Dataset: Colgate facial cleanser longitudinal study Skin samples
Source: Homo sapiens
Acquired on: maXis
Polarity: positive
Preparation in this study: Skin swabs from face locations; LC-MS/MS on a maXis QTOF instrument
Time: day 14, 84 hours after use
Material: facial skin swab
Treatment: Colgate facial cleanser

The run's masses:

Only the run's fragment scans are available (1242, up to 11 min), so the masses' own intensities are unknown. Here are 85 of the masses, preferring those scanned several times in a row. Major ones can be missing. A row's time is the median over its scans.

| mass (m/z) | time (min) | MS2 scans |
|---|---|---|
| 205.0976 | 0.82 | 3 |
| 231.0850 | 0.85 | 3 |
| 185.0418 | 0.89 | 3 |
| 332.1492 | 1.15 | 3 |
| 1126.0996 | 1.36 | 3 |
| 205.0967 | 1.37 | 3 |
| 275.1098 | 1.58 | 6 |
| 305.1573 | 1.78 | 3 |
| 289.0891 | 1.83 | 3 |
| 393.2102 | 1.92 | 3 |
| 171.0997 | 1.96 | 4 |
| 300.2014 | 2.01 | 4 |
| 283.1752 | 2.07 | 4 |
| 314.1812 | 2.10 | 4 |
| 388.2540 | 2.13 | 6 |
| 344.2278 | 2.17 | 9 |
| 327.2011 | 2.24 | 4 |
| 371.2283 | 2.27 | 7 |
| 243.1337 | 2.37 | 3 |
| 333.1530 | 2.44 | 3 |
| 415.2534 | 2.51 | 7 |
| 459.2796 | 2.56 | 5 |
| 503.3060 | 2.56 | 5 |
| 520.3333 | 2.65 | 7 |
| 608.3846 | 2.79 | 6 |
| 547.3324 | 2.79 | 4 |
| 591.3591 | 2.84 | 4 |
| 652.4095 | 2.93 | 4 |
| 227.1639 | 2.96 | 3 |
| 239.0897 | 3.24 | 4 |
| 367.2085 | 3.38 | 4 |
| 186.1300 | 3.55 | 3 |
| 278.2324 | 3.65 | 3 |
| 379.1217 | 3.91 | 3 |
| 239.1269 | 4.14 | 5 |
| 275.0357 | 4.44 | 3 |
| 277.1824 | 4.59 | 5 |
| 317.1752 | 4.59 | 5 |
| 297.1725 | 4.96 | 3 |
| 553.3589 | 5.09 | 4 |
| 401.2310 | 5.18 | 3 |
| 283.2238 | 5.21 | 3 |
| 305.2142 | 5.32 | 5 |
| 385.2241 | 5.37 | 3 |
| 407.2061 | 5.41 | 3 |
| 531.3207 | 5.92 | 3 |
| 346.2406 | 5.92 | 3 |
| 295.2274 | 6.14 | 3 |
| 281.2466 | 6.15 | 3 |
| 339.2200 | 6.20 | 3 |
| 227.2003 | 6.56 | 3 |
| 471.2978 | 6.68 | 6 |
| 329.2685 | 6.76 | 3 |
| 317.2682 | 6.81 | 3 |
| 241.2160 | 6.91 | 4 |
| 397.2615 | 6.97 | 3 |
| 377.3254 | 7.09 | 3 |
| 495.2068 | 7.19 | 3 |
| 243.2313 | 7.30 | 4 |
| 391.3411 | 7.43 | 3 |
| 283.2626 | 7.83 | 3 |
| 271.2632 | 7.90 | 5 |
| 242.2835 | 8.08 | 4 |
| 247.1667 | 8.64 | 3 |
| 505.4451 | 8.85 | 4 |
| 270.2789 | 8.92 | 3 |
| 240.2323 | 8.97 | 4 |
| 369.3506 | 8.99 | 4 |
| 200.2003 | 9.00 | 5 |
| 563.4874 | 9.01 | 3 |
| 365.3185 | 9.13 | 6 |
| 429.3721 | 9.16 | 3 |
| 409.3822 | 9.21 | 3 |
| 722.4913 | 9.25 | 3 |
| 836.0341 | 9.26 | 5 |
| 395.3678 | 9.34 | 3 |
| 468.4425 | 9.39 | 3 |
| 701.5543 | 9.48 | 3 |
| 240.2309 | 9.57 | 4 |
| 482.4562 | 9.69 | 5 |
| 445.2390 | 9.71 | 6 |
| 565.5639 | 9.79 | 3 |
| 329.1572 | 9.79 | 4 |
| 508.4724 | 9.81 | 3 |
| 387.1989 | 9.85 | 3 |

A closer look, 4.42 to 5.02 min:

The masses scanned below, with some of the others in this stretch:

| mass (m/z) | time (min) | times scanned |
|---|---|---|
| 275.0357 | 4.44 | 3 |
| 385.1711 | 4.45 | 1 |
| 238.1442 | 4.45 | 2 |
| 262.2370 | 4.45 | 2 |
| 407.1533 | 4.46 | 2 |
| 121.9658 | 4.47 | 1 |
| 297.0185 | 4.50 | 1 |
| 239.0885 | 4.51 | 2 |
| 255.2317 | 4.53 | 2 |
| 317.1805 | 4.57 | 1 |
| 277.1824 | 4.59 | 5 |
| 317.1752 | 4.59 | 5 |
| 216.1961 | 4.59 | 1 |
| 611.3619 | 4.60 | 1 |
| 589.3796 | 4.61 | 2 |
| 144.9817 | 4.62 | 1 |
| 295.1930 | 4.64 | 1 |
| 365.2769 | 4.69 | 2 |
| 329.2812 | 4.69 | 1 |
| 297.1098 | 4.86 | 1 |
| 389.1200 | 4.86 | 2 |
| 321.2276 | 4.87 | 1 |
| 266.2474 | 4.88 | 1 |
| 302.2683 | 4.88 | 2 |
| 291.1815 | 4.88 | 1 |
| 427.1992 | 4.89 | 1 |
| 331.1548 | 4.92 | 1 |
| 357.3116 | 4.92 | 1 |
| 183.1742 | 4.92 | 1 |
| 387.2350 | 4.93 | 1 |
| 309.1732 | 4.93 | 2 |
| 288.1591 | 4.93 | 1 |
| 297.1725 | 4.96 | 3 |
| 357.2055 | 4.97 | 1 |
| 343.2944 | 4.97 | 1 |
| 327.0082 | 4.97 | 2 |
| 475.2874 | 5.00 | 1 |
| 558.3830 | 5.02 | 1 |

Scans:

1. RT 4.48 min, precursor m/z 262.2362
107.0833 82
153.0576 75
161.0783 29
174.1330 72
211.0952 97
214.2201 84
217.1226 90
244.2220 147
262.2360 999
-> Best ion formula, uncertain: C14H32NO3+. This scan alone may not settle the call.

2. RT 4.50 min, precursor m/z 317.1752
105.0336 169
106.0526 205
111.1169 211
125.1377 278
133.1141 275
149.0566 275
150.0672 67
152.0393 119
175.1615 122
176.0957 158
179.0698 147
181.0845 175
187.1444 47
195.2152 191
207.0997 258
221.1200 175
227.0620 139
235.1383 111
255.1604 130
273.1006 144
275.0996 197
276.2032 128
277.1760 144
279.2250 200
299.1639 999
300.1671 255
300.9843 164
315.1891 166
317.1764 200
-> Best ion formula, uncertain: C19H25O4+. Some main peaks are unassigned, so the spectrum may be mixed.

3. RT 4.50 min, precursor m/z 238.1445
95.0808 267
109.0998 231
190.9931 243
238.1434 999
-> Best ion formula, uncertain: C13H20NO3+. This scan alone may not settle the call.

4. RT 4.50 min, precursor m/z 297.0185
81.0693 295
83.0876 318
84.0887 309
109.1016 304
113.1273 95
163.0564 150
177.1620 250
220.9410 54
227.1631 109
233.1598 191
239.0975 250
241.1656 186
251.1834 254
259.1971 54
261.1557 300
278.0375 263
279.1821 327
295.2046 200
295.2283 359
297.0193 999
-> Best ion formula, uncertain: C9H17Cl2NaO3P+. This ion alone may not settle the call. Some main peaks are unassigned, so the spectrum may be mixed.

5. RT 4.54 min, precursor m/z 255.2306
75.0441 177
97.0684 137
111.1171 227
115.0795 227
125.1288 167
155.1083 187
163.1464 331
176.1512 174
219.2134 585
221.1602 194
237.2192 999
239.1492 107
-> Likely formula C16H30O2 ([M+H]+, ion C16H31O2+).

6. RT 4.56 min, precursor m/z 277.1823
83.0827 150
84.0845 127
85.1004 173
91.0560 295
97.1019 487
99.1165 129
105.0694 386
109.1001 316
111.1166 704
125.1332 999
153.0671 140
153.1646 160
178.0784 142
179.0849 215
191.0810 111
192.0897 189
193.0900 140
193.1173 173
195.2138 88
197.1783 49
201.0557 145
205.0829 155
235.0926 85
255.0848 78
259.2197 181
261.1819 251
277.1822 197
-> Best ion formula, uncertain: C14H29O3S+.
Structure candidates, most likely first: sodium-tetradecyl-sulfate, CCCCC(CC)CCC(CC(C)C)OS(=O)(=O)O as [M+H-H2O]+ (16%); 1,2-bis(2-methylpropyl)cyclohexane-1-sulfonic acid, CC(C)CC1CCCCC1(CC(C)C)S(=O)(=O)O as [M+H]+ (6%); other (78%)
Assigned peaks: 85.1004 = C6H13+; 97.1019 = C7H13+; 99.1165 = C7H15+; 105.0694 = C8H9+; 109.1001 = C8H13+; 111.1166 = C8H15+; 125.1332 = C9H17+; 153.1646 = C11H21+; 193.0900 = C8H17O3S+; 277.1822 = precursor

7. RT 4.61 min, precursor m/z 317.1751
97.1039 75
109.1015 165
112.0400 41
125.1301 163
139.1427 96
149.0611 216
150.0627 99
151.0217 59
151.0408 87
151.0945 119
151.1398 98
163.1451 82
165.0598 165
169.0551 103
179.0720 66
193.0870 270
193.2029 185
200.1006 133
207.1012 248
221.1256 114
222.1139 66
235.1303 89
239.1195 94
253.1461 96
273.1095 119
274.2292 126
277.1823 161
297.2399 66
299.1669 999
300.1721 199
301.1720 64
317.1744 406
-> Composition C19H25O4+; not identified further. This scan alone may not settle the call.

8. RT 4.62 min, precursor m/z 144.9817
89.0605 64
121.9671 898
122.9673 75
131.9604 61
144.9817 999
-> Likely inorganic or metal-containing ion.

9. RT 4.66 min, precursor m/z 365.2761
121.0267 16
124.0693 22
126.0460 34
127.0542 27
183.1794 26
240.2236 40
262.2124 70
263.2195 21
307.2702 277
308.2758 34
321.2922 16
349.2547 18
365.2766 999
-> [M+Na]+ of C19H38N2O3; a weak lead is Lauramidopropyl betaine, CCCCCCCCCCCC(=O)NCCC[N+](C)(C)CC(=O)[O-] or something close to it.
Structure candidates for C19H38N2O3 [M+Na]+, most likely first: Lauramidopropyl betaine, CCCCCCCCCCCC(=O)NCCC[N+](C)(C)CC(=O)[O-] (43%); other (57%)
Assigned peaks: 121.0267 = C5H6NaO2+; 127.0542 = C10H7+; 262.2124 = C15H29NNaO+; 307.2702 = C17H36N2NaO+; 365.2766 = precursor

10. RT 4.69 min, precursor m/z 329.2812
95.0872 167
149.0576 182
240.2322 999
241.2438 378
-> Best ion formula, uncertain: C18H37N2O3+. This scan alone may not settle the call.
Assigned peaks: 240.2322 = C15H30NO+

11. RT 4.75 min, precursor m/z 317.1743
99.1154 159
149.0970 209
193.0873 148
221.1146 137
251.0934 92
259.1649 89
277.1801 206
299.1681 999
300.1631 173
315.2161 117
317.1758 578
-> Best ion formula, uncertain: C19H25O4+. This scan alone may not settle the call.

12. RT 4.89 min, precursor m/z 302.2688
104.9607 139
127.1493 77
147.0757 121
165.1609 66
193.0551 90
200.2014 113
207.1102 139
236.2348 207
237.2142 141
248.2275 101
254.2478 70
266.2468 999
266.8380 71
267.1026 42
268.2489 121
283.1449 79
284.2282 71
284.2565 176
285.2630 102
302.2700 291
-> Likely formula C17H35NO3 ([M+H]+, ion C17H36NO3+).
Structure candidates for C17H35NO3 [M+H]+, most likely first: 2-dodecyl-5-(hydroxymethyl)pyrrolidine-3,4-diol, CCCCCCCCCCCCC1NC(CO)C(O)C1O (12%); 2-(1-hydroxytridecyl)pyrrolidine-3,4-diol, CCCCCCCCCCCCC(O)C1NCC(O)C1O (6%); 2-(hydroxymethyl)-6-undecylpiperidine-3,4-diol, CCCCCCCCCCCC1CC(O)C(O)C(CO)N1 (5%); other (77%)
Assigned peaks: 200.2014 = C12H26NO+; 254.2478 = C16H32NO+; 266.2468 = C17H32NO+; 284.2565 = C17H34NO2+; 302.2700 = precursor

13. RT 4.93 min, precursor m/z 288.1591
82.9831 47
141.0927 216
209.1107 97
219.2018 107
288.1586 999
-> Best ion formula, uncertain: C17H22NO3+.

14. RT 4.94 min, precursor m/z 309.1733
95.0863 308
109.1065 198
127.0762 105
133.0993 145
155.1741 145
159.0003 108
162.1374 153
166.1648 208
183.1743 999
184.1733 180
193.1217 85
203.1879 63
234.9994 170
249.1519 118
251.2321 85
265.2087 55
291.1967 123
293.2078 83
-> Likely formula C14H28O5S ([M+H]+, ion C14H29O5S+). This scan alone may not settle the call.
Structure candidates for C14H28O5S [M+H]+, most likely first: 2-dodecanoyloxyethanesulfonic acid, CCCCCCCCCCCC(=O)OCCS(=O)(=O)O (26%); other (74%)
Assigned peaks: 95.0863 = C7H11+; 127.0762 = C7H11O2+; 183.1743 = C12H23O+; 193.1217 = C12H17O2+; 249.1519 = C12H25O3S+

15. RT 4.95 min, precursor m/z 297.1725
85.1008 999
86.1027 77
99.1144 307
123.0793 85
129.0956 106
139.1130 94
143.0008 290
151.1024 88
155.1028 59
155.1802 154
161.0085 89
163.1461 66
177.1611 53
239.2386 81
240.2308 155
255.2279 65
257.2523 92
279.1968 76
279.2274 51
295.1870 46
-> By mass alone: 155.1802 C11H23+, 85.1008 C6H13+. No formula scored well. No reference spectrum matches.

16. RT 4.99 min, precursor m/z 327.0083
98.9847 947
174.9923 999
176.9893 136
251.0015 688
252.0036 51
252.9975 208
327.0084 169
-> Best ion formula, uncertain: C9H19Cl3O4P+.

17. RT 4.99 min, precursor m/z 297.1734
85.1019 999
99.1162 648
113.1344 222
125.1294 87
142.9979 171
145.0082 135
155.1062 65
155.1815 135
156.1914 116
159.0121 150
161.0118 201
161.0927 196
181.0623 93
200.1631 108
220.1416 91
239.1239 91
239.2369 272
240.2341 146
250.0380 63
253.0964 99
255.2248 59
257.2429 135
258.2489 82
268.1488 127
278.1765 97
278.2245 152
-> By mass alone: 99.1162 C7H15+, 85.1019 C6H13+. No formula scored well. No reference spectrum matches.

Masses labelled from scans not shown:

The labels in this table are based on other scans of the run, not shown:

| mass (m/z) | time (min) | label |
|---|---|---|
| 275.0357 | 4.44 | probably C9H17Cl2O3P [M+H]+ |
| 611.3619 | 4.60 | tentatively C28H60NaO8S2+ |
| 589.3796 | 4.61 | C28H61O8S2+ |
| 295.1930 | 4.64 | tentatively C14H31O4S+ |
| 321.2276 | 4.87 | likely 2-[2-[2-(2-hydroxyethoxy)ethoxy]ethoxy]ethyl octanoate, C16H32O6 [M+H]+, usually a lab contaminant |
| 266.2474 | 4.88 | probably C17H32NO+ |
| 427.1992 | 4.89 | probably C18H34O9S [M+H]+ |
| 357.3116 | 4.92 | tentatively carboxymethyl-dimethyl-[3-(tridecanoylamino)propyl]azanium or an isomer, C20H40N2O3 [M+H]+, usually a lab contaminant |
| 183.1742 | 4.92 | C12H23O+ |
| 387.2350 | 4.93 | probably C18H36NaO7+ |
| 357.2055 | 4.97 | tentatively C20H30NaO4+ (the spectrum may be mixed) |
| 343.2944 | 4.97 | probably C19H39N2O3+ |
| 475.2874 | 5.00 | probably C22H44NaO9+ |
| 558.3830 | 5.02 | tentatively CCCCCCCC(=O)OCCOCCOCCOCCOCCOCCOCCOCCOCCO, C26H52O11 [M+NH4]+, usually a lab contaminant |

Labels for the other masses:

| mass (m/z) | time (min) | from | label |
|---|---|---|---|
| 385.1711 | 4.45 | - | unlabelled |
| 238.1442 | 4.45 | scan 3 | tentatively C13H20NO3+ |
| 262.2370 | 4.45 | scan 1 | tentatively C14H32NO3+ |
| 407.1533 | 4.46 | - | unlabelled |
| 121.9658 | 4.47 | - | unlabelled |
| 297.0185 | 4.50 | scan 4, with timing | probably [M+Na]+ of the molecule that gives 275.0357 (C9H17Cl2O3P) |
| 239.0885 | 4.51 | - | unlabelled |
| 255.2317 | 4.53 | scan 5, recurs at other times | probably C16H30O2 [M+H]+ (perhaps background, or a peak's tail) |
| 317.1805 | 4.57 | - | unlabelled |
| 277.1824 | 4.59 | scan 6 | tentatively C14H29O3S+ |
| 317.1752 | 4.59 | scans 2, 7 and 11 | tentatively C19H25O4+ (the spectrum may be mixed) |
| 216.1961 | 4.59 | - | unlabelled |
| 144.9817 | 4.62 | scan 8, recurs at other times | probably an inorganic or metal-containing ion (perhaps background, or a peak's tail) |
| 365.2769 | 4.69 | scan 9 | tentatively Lauramidopropyl betaine or an isomer, C19H38N2O3 [M+Na]+, usually a lab contaminant |
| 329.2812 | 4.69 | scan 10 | tentatively C18H37N2O3+ |
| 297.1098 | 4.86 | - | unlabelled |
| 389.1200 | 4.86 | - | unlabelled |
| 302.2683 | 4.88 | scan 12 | probably C17H35NO3 [M+H]+ |
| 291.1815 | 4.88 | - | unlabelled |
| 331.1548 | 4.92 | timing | probably [M+Na]+ of the molecule that gives 309.1732 (C14H28O5S) |
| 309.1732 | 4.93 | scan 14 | probably C14H28O5S [M+H]+ |
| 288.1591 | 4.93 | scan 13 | tentatively C17H22NO3+ |
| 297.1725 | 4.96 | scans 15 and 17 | unlabelled |
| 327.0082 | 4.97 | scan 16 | tentatively C9H19Cl3O4P+ |

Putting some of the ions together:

- At 4.44 min, 2 masses probably come from one molecule, C9H17Cl2O3P: 275.0357 [M+H]+ and 297.0185 [M+Na]+.
- At 4.93 min, 2 masses probably come from one molecule, C14H28O5S: 309.1732 [M+H]+ and 331.1548 [M+Na]+.